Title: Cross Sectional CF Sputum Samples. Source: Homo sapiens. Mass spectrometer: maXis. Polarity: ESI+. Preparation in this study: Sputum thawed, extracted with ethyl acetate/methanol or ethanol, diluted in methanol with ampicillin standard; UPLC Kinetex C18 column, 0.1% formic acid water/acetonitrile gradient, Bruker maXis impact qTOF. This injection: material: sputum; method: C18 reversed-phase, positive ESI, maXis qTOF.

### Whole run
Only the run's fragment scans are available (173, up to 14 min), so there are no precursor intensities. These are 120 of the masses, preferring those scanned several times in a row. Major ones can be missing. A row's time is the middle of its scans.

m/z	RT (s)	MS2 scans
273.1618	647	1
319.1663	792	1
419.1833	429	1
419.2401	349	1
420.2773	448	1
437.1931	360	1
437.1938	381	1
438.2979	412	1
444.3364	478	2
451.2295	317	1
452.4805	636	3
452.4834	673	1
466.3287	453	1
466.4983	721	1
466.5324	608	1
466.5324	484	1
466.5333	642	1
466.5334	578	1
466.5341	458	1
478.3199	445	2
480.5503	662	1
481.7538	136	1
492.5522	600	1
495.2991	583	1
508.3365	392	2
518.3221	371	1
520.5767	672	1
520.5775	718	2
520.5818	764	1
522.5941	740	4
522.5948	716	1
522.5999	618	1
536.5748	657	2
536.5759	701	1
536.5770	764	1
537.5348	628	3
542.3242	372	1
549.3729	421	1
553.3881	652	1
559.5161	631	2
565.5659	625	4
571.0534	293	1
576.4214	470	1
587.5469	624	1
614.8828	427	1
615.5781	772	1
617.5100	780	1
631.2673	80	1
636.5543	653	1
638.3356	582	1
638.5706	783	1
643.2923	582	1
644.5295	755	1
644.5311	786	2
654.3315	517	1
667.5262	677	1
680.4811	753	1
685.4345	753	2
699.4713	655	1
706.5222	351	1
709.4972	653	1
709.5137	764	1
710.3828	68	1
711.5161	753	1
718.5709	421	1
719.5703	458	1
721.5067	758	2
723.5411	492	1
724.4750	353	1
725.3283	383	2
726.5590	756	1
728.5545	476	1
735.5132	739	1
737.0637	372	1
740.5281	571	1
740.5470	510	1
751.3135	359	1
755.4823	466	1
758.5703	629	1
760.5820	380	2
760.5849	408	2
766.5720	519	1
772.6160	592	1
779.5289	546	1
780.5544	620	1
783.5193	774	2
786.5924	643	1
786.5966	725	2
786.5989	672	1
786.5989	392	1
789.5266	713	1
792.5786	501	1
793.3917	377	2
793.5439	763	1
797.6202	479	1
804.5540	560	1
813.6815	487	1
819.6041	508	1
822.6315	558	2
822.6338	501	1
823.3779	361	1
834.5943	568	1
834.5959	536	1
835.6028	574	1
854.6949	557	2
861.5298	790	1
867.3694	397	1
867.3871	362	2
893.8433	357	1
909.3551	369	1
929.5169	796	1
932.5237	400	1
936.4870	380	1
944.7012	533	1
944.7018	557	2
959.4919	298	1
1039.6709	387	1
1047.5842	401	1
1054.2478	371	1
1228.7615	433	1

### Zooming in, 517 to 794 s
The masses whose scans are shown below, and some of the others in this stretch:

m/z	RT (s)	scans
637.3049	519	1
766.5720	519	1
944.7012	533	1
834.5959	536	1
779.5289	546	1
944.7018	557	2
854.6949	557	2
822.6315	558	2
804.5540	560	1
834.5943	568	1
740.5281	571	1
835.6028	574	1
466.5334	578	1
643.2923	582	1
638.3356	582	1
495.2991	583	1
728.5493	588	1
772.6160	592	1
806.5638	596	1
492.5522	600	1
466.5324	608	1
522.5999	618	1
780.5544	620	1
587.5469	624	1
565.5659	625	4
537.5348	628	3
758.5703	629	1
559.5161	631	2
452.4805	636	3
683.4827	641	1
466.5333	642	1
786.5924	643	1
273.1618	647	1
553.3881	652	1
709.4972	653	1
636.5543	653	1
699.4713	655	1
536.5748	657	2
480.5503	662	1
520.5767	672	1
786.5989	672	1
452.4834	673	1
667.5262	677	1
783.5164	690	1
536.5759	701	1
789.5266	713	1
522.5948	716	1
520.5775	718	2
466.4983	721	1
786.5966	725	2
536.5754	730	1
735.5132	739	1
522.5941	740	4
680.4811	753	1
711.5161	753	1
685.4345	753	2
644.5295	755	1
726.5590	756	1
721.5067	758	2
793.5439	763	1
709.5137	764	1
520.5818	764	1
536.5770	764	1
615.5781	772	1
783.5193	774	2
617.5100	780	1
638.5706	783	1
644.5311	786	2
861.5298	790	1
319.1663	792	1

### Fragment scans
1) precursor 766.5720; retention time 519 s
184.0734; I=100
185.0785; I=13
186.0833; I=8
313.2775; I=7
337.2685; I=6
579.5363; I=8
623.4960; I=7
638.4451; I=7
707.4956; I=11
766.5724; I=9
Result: Ion formula probably C44H81NO7P+. Class: Glycerophospholipids.
Peaks: m/z 766.5724 C44H81NO7P+ (precursor) | m/z 579.5363 C37H71O4+

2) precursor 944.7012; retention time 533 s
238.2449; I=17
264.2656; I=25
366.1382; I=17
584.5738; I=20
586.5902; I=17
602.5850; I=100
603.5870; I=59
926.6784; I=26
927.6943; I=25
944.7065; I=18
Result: Ion formula probably C52H98NO13+. Class: Sphingolipids.
Peaks: m/z 944.7065 C52H98NO13+ (precursor) | m/z 927.6943 C52H97NO12+• | m/z 602.5850 C40H76NO2+ | m/z 586.5902 C40H76NO+ | m/z 366.1382 C14H24NO10+

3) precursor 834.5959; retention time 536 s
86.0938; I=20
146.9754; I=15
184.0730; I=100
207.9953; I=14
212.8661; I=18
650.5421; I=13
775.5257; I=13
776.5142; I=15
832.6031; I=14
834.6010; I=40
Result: Ion formula probably C48H85NO8P+.
Peaks: m/z 834.6010 C48H85NO8P+ (precursor) | m/z 775.5257 C45H76O8P+ loss of C3H9N

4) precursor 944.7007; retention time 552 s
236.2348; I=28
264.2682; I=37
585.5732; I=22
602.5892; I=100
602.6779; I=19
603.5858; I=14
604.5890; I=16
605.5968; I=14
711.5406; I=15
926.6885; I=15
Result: Tentatively the lipid Hex2Cer 40:2;O2 (C52H97NO13, [M+H]+).
Peaks: m/z 926.6885 C52H96NO12+ loss of H2O | m/z 711.5406 C41H75O9+ | m/z 602.5892 C40H76NO2+ | m/z 264.2682 C18H34N+

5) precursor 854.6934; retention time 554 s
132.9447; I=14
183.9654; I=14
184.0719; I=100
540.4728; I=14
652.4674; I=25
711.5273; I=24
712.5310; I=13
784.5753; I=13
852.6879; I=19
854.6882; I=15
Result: Ion formula probably C50H97NO7P+. A better scan would help confirm this.

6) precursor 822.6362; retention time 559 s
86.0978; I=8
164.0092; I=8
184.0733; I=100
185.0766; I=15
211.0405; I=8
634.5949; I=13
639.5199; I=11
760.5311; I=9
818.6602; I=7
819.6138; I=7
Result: ether phosphatidylcholine; PC O-40:5; C48H88NO7P; [M+H]+.
Peaks: m/z 634.5949 C44H76NO+

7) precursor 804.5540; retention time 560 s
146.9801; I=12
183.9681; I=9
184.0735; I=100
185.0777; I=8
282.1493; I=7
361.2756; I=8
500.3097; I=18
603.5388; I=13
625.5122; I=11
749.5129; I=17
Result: Probably PC 38:7, C46H78NO8P, as [M+H]+.
Peaks: m/z 749.5129 C43H74O8P+ loss of C3H5N | m/z 361.2756 C23H37O3+ | m/z 282.1493 C18H20NO2+

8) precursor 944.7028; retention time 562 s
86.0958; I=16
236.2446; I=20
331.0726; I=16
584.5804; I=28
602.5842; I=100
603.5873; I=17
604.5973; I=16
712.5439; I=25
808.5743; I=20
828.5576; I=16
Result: Probably Hex2Cer 40:2;O2, C52H97NO13, as [M+H]+.
Peaks: m/z 828.5576 C45H80O13+• | m/z 808.5743 C42H82NO13+ | m/z 712.5439 C41H76O9+• | m/z 602.5842 C40H76NO2+ | m/z 584.5804 C40H74NO+ | m/z 86.0958 C5H12N+

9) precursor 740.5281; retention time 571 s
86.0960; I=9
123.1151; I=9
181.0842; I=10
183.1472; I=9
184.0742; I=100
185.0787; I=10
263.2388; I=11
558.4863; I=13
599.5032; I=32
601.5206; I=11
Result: Low-mass fragments fit 86.0960 C5H12N+.

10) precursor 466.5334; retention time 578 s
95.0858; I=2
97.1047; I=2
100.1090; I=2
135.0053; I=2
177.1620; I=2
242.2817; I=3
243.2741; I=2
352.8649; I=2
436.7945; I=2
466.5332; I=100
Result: Ion formula probably C32H68N+.

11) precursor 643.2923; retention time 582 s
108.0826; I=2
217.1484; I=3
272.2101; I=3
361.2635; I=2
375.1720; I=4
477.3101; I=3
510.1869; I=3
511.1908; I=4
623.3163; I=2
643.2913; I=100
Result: Ion formula probably C33H50NaO7P2+. This ion alone may not settle the call.

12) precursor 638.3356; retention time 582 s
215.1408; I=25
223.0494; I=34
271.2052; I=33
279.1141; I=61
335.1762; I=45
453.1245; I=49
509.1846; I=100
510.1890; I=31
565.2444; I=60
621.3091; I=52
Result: Ion formula probably C33H54NO7P2+.
Candidates for C33H50O7P2 [M+NH4]+, with the chance of each: 0.12 CC(C)(C)c1ccc(OP2OCC3(CO2)COP(=O)(Oc2ccc(C(C)(C)C)cc2C(C)(C)C)OC3)c(C(C)(C)C)c1 | 0.88 other
Peaks: m/z 621.3091 C33H51O7P2+ loss of NH3 | m/z 565.2444 C29H43O7P2+ loss of C4H11N | m/z 509.1846 C25H35O7P2+ | m/z 453.1245 C21H27O7P2+ | m/z 279.1141 C15H20O3P+ | m/z 271.2052 C19H27O+ | m/z 223.0494 C4H17O6P2+

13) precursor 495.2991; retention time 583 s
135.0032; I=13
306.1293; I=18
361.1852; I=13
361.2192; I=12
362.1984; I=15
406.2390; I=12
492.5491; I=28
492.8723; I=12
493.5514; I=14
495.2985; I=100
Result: Ion formula C29H45NaO3P+; adduct and structure open. This ion alone may not settle the call.

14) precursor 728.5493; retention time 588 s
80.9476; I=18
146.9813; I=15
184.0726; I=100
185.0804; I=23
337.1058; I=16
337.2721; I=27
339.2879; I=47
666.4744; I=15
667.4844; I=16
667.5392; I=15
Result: No annotation.

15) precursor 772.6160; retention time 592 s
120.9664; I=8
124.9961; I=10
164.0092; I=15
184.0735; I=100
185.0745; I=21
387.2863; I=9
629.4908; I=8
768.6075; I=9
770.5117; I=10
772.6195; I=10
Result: Level 3: PC O-36:2 | C44H86NO7P | [M+H]+. Only the total of carbons and double bonds is known.
Peaks: m/z 772.6195 C44H87NO7P+ (precursor) | m/z 629.4908 C36H70O6P+

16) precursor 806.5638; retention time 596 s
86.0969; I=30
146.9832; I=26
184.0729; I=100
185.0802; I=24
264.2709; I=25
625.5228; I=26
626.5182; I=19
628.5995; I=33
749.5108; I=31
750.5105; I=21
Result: Likely formula C46H80NO8P ([M+H]+, ion C46H81NO8P+). A better scan would help confirm this.
Peaks: m/z 750.5105 C42H73NO8P+ loss of C4H8 | m/z 749.5108 C43H74O8P+ loss of C3H7N | m/z 628.5995 C42H78NO2+ | m/z 185.0802 C9H13O4+ | m/z 146.9832 C4H4O4P+ | m/z 86.0969 C5H12N+

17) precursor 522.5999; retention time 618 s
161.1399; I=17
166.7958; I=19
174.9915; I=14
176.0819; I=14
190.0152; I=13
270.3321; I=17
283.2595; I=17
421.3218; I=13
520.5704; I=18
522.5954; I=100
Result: Ion formula probably C36H76N+. A better scan would help confirm this. Some main peaks are unassigned, so the spectrum may be mixed.

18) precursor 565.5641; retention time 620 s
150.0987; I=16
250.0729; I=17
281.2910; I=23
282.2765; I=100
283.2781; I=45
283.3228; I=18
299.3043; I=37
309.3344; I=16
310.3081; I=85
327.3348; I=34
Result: Ion formula probably C36H73N2O2+. Some main peaks are unassigned, so the spectrum may be mixed.

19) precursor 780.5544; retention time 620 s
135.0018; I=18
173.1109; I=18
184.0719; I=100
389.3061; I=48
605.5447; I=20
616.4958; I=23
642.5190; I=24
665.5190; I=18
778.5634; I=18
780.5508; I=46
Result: phosphatidylcholine; PC 36:5; C44H78NO8P; [M+H]+.
Peaks: m/z 780.5508 C44H79NO8P+ (precursor) | m/z 642.5190 C37H73NO5P+ | m/z 616.4958 C38H66NO5+ | m/z 389.3061 C25H41O3+

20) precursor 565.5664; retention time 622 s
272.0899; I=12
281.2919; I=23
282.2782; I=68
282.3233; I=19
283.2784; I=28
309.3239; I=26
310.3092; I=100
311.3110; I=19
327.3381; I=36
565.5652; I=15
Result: Ion formula probably C36H73N2O2+.
Candidates for C36H72N2O2 [M+H]+, with the chance of each: 0.20 N-[2-(hexadecanoylamino)ethyl]octadecanamide, CCCCCCCCCCCCCCCCCC(=O)NCCNC(=O)CCCCCCCCCCCCCCC | 0.17 N-[4-(hexadecanoylamino)butyl]hexadecanamide, CCCCCCCCCCCCCCCC(=O)NCCCCNC(=O)CCCCCCCCCCCCCCC | 0.63 other
Peaks: m/z 565.5652 C36H73N2O2+ (precursor) | m/z 327.3381 C20H43N2O+ | m/z 310.3092 C20H40NO+ | m/z 282.2782 C18H36NO+

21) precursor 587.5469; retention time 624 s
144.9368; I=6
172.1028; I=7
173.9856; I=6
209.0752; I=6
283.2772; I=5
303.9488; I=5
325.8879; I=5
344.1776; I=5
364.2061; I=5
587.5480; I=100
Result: Ion formula probably C36H72N2NaO2+. This ion alone may not settle the call.

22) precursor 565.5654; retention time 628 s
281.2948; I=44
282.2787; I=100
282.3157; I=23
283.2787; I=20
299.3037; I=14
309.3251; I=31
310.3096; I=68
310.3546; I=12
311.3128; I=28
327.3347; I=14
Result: Ion formula probably C36H73N2O2+.
Candidates for C36H72N2O2 [M+H]+, with the chance of each: 0.29 N-[2-(hexadecanoylamino)ethyl]octadecanamide, CCCCCCCCCCCCCCCCCC(=O)NCCNC(=O)CCCCCCCCCCCCCCC | 0.08 N-[4-(hexadecanoylamino)butyl]hexadecanamide, CCCCCCCCCCCCCCCC(=O)NCCCCNC(=O)CCCCCCCCCCCCCCC | 0.63 other
Peaks: m/z 327.3347 C20H43N2O+ | m/z 310.3096 C20H40NO+ | m/z 309.3251 C20H41N2+ | m/z 299.3037 C18H39N2O+ | m/z 282.3157 C19H40N+ | m/z 282.2787 C18H36NO+ | m/z 281.2948 C18H37N2+

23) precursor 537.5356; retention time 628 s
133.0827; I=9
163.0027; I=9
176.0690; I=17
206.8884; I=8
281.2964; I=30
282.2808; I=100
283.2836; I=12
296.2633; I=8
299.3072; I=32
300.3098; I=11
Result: Likely formula C34H68N2O2 ([M+H]+, ion C34H69N2O2+).
Candidates for C34H68N2O2 [M+H]+, with the chance of each: 0.37 N-[2-(hexadecanoylamino)ethyl]hexadecanamide, CCCCCCCCCCCCCCCC(=O)NCCNC(=O)CCCCCCCCCCCCCCC | 0.05 2-hexyl-N-[2-(2-hexyldecanoylamino)ethyl]decanamide, CCCCCCCCC(CCCCCC)C(=O)NCCNC(=O)C(CCCCCC)CCCCCCCC | 0.58 other
Peaks: m/z 299.3072 C18H39N2O+ | m/z 282.2808 C18H36NO+ | m/z 281.2964 C18H37N2+

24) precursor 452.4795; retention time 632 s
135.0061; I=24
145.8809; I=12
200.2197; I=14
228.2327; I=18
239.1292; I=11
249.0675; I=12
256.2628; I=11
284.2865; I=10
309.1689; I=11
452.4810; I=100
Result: Ion formula probably C30H62NO+. A better scan would help confirm this.

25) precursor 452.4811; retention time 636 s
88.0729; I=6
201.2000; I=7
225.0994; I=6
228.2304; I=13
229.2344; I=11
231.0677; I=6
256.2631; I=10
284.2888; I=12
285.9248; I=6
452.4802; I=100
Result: Ion formula probably C30H62NO+.

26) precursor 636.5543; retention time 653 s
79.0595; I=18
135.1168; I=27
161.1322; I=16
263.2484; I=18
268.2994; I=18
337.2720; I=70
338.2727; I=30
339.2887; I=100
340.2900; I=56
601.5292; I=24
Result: Likely formula C39H70O5 ([M+NH4]+, ion C39H74NO5+). Some main peaks are unassigned, so the spectrum may be mixed.

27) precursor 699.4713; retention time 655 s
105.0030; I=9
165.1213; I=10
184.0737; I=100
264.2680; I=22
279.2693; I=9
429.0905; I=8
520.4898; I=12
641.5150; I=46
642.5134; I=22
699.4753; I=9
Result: Ion formula probably C37H68N2O8P+.
Peaks: m/z 699.4753 C37H68N2O8P+ (precursor) | m/z 279.2693 C19H35O+ | m/z 264.2680 C18H34N+

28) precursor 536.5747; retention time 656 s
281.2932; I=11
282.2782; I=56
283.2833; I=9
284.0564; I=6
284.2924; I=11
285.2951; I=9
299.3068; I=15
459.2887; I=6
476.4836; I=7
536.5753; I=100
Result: Ion formula probably C36H74NO+.

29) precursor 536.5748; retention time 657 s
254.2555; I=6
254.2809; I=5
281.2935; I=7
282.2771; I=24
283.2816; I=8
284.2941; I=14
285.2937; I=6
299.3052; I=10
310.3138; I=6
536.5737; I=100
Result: Ion formula probably C36H74NO+.

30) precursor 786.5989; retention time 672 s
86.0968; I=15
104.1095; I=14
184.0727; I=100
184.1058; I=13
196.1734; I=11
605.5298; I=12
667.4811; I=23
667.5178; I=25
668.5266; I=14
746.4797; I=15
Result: Ion formula C44H85NO8P+; adduct and structure open. Class: Glycerophospholipids.
Peaks: m/z 86.0968 C5H12N+

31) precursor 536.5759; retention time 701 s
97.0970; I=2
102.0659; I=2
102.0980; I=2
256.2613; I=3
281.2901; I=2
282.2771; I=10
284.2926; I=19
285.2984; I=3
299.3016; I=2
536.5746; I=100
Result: Ion formula probably C36H74NO+.

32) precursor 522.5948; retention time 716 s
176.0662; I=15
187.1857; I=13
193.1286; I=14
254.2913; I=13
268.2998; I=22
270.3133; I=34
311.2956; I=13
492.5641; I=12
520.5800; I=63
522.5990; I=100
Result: Ion formula probably C36H76N+.

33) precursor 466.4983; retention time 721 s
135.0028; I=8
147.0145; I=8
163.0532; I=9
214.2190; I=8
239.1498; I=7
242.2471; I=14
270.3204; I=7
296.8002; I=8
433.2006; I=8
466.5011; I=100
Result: Ion formula probably C31H64NO+.

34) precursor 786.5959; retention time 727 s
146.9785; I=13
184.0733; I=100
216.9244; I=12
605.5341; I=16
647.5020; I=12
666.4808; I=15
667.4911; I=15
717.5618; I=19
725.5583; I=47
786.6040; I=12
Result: Ion formula probably C44H85NO8P+. A better scan would help confirm this.

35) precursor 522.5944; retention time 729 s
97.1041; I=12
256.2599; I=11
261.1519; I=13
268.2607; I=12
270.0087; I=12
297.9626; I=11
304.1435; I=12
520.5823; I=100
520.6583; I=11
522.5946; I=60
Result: Ion formula probably C36H76N+.

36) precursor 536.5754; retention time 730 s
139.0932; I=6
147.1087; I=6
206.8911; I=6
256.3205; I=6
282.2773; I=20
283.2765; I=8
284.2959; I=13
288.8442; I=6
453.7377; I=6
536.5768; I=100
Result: Ion formula probably C36H74NO+.

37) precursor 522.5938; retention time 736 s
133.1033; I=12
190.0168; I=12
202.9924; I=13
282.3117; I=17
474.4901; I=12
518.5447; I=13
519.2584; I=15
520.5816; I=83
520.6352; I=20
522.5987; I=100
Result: Ion formula probably C36H76N+. A better scan would help confirm this. Some main peaks are unassigned, so the spectrum may be mixed.

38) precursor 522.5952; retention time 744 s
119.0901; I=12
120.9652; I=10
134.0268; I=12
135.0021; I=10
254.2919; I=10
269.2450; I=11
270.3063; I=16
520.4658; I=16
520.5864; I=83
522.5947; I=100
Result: Ion formula probably C36H76N+.

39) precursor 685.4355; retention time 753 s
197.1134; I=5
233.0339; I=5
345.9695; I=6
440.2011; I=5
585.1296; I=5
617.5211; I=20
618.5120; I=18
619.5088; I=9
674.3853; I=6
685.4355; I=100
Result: Ion formula C42H63NaO4P+; adduct and structure open. This ion alone may not settle the call.

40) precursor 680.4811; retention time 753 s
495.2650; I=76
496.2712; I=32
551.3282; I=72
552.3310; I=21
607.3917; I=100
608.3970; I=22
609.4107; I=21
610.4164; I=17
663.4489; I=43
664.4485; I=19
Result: [M+NH4]+ of C42H63O4P, probably Tris(2,4-di-tert-butylphenyl)phosphate, CC(C)(C)c1ccc(OP(=O)(Oc2ccc(C(C)(C)C)cc2C(C)(C)C)Oc2ccc(C(C)(C)C)cc2C(C)(C)C)c(C(C)(C)C)c1.
Candidates for C42H63O4P [M+NH4]+, with the chance of each: 0.80 Tris(2,4-di-tert-butylphenyl)phosphate, CC(C)(C)c1ccc(OP(=O)(Oc2ccc(C(C)(C)C)cc2C(C)(C)C)Oc2ccc(C(C)(C)C)cc2C(C)(C)C)c(C(C)(C)C)c1 | 0.20 other
Peaks: m/z 664.4485 C41H63NO4P+ loss of CH4 | m/z 663.4489 C42H64O4P+ loss of NH3 | m/z 607.3917 C38H56O4P+ loss of C4H11N | m/z 551.3282 C34H48O4P+ | m/z 495.2650 C30H40O4P+

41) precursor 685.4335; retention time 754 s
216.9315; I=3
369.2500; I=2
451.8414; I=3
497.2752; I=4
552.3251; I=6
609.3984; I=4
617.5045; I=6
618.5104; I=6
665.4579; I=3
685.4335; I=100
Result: Elutes with scan 40, and together they fit one molecule, C42H63O4P, as [M+NH4]+ there and [M+Na]+ here. The ion is then C42H63NaO4P+.

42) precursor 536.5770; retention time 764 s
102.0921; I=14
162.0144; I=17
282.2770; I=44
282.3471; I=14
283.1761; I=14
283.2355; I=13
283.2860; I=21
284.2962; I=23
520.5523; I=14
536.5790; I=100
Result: Ion formula probably C36H74NO+. Some main peaks are unassigned, so the spectrum may be mixed.

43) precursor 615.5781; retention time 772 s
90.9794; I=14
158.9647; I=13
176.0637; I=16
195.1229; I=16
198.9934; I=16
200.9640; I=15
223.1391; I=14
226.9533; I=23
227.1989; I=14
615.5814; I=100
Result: Ion formula probably C38H76N2NaO2+. This ion alone may not settle the call.

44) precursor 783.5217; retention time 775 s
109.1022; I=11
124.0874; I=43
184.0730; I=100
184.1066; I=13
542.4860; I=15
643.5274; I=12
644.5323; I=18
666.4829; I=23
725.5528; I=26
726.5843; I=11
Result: Low-mass fragments fit 109.1022 C8H13+.

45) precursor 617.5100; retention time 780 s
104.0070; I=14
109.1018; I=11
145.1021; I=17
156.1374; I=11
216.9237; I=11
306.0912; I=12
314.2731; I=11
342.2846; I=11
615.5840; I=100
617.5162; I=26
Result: Low-mass fragments fit 145.1021 C11H13+, 109.1018 C8H13+.

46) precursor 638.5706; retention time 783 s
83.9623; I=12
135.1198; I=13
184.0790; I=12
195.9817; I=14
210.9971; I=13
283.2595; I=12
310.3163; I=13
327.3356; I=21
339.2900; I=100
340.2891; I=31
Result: Ion formula probably C39H76NO5+. Some main peaks are unassigned, so the spectrum may be mixed.

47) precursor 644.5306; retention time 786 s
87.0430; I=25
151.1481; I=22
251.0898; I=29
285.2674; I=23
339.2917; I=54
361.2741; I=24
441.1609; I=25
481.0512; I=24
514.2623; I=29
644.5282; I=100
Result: Low-mass fragments fit 151.1481 C11H19+, 87.0430 C4H7O2+.

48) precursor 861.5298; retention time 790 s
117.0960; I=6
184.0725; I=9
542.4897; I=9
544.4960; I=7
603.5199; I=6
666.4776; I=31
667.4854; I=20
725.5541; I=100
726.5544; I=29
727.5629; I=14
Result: Ion formula probably C45H79N2NaO10P+. This ion alone may not settle the call.

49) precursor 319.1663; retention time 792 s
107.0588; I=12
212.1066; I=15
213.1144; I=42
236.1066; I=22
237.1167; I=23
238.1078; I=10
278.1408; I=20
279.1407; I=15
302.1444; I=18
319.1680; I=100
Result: Ion formula probably C18H19N6+.

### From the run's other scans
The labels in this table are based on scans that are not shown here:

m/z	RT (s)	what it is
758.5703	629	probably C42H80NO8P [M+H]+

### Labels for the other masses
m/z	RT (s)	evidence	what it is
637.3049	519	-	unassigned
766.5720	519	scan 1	tentatively C44H81NO7P+
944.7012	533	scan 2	tentatively C52H98NO13+
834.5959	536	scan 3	tentatively C48H85NO8P+
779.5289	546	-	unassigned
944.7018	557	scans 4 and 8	likely Hex2Cer 40:2;O2, C52H97NO13 [M+H]+
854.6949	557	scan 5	tentatively C50H97NO7P+
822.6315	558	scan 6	PC O-40:5, C48H88NO7P [M+H]+
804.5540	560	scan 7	likely PC 38:7, C46H78NO8P [M+H]+
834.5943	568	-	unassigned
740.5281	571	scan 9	unassigned
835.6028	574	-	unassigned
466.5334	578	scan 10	tentatively C32H68N+
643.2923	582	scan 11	tentatively C33H50NaO7P2+
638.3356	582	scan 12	tentatively C33H54NO7P2+
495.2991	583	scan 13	probably C29H45NaO3P+
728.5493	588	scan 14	unassigned
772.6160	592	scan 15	PC O-36:2, C44H86NO7P [M+H]+
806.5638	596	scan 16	probably C46H80NO8P [M+H]+
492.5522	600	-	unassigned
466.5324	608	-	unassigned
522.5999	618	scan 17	tentatively C36H76N+ (the spectrum may be mixed)
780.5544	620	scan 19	PC 36:5, C44H78NO8P [M+H]+
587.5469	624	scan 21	tentatively C36H72N2NaO2+
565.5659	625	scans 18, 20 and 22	tentatively C36H73N2O2+ (the spectrum may be mixed)
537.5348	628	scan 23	probably C34H68N2O2 [M+H]+
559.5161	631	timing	probably [M+Na]+ of the molecule that gives 537.5348 (C34H68N2O2)
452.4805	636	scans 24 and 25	tentatively C30H62NO+
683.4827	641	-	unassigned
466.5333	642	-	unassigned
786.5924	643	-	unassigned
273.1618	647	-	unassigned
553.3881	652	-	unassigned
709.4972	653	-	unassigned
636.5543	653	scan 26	probably C39H70O5 [M+NH4]+ (the spectrum may be mixed)
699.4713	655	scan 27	tentatively C37H68N2O8P+
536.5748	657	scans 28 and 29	tentatively C36H74NO+
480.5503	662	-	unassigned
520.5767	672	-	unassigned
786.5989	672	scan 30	C44H85NO8P+
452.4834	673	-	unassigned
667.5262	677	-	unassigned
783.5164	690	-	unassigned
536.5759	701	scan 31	tentatively C36H74NO+
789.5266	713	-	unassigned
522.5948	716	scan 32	tentatively C36H76N+
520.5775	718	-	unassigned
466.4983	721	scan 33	tentatively C31H64NO+
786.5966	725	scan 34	tentatively C44H85NO8P+
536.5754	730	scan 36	tentatively C36H74NO+
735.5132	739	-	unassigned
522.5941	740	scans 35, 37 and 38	tentatively C36H76N+
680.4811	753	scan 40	likely Tris(2,4-di-tert-butylphenyl)phosphate, C42H63O4P [M+NH4]+, usually a lab contaminant
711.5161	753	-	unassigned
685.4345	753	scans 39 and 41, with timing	probably [M+Na]+ of the molecule that gives 680.4811 (likely Tris(2,4-di-tert-butylphenyl)phosphate), usually a lab contaminant
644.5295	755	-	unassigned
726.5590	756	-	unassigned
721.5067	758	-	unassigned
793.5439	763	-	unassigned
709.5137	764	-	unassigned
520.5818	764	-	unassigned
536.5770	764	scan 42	tentatively C36H74NO+ (the spectrum may be mixed)
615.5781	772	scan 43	tentatively C38H76N2NaO2+
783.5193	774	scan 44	unassigned
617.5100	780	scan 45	unassigned
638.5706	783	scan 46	tentatively C39H76NO5+ (the spectrum may be mixed)
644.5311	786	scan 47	unassigned
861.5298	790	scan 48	tentatively C45H79N2NaO10P+
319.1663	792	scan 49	tentatively C18H19N6+

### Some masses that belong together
- At 628 s, 2 masses probably come from one molecule, C34H68N2O2: 537.5348 [M+H]+ and 559.5161 [M+Na]+.
- At 753 s, 2 masses probably come from one molecule, likely Tris(2,4-di-tert-butylphenyl)phosphate (C42H63O4P), usually a lab contaminant: 680.4811 [M+NH4]+ and 685.4345 [M+Na]+.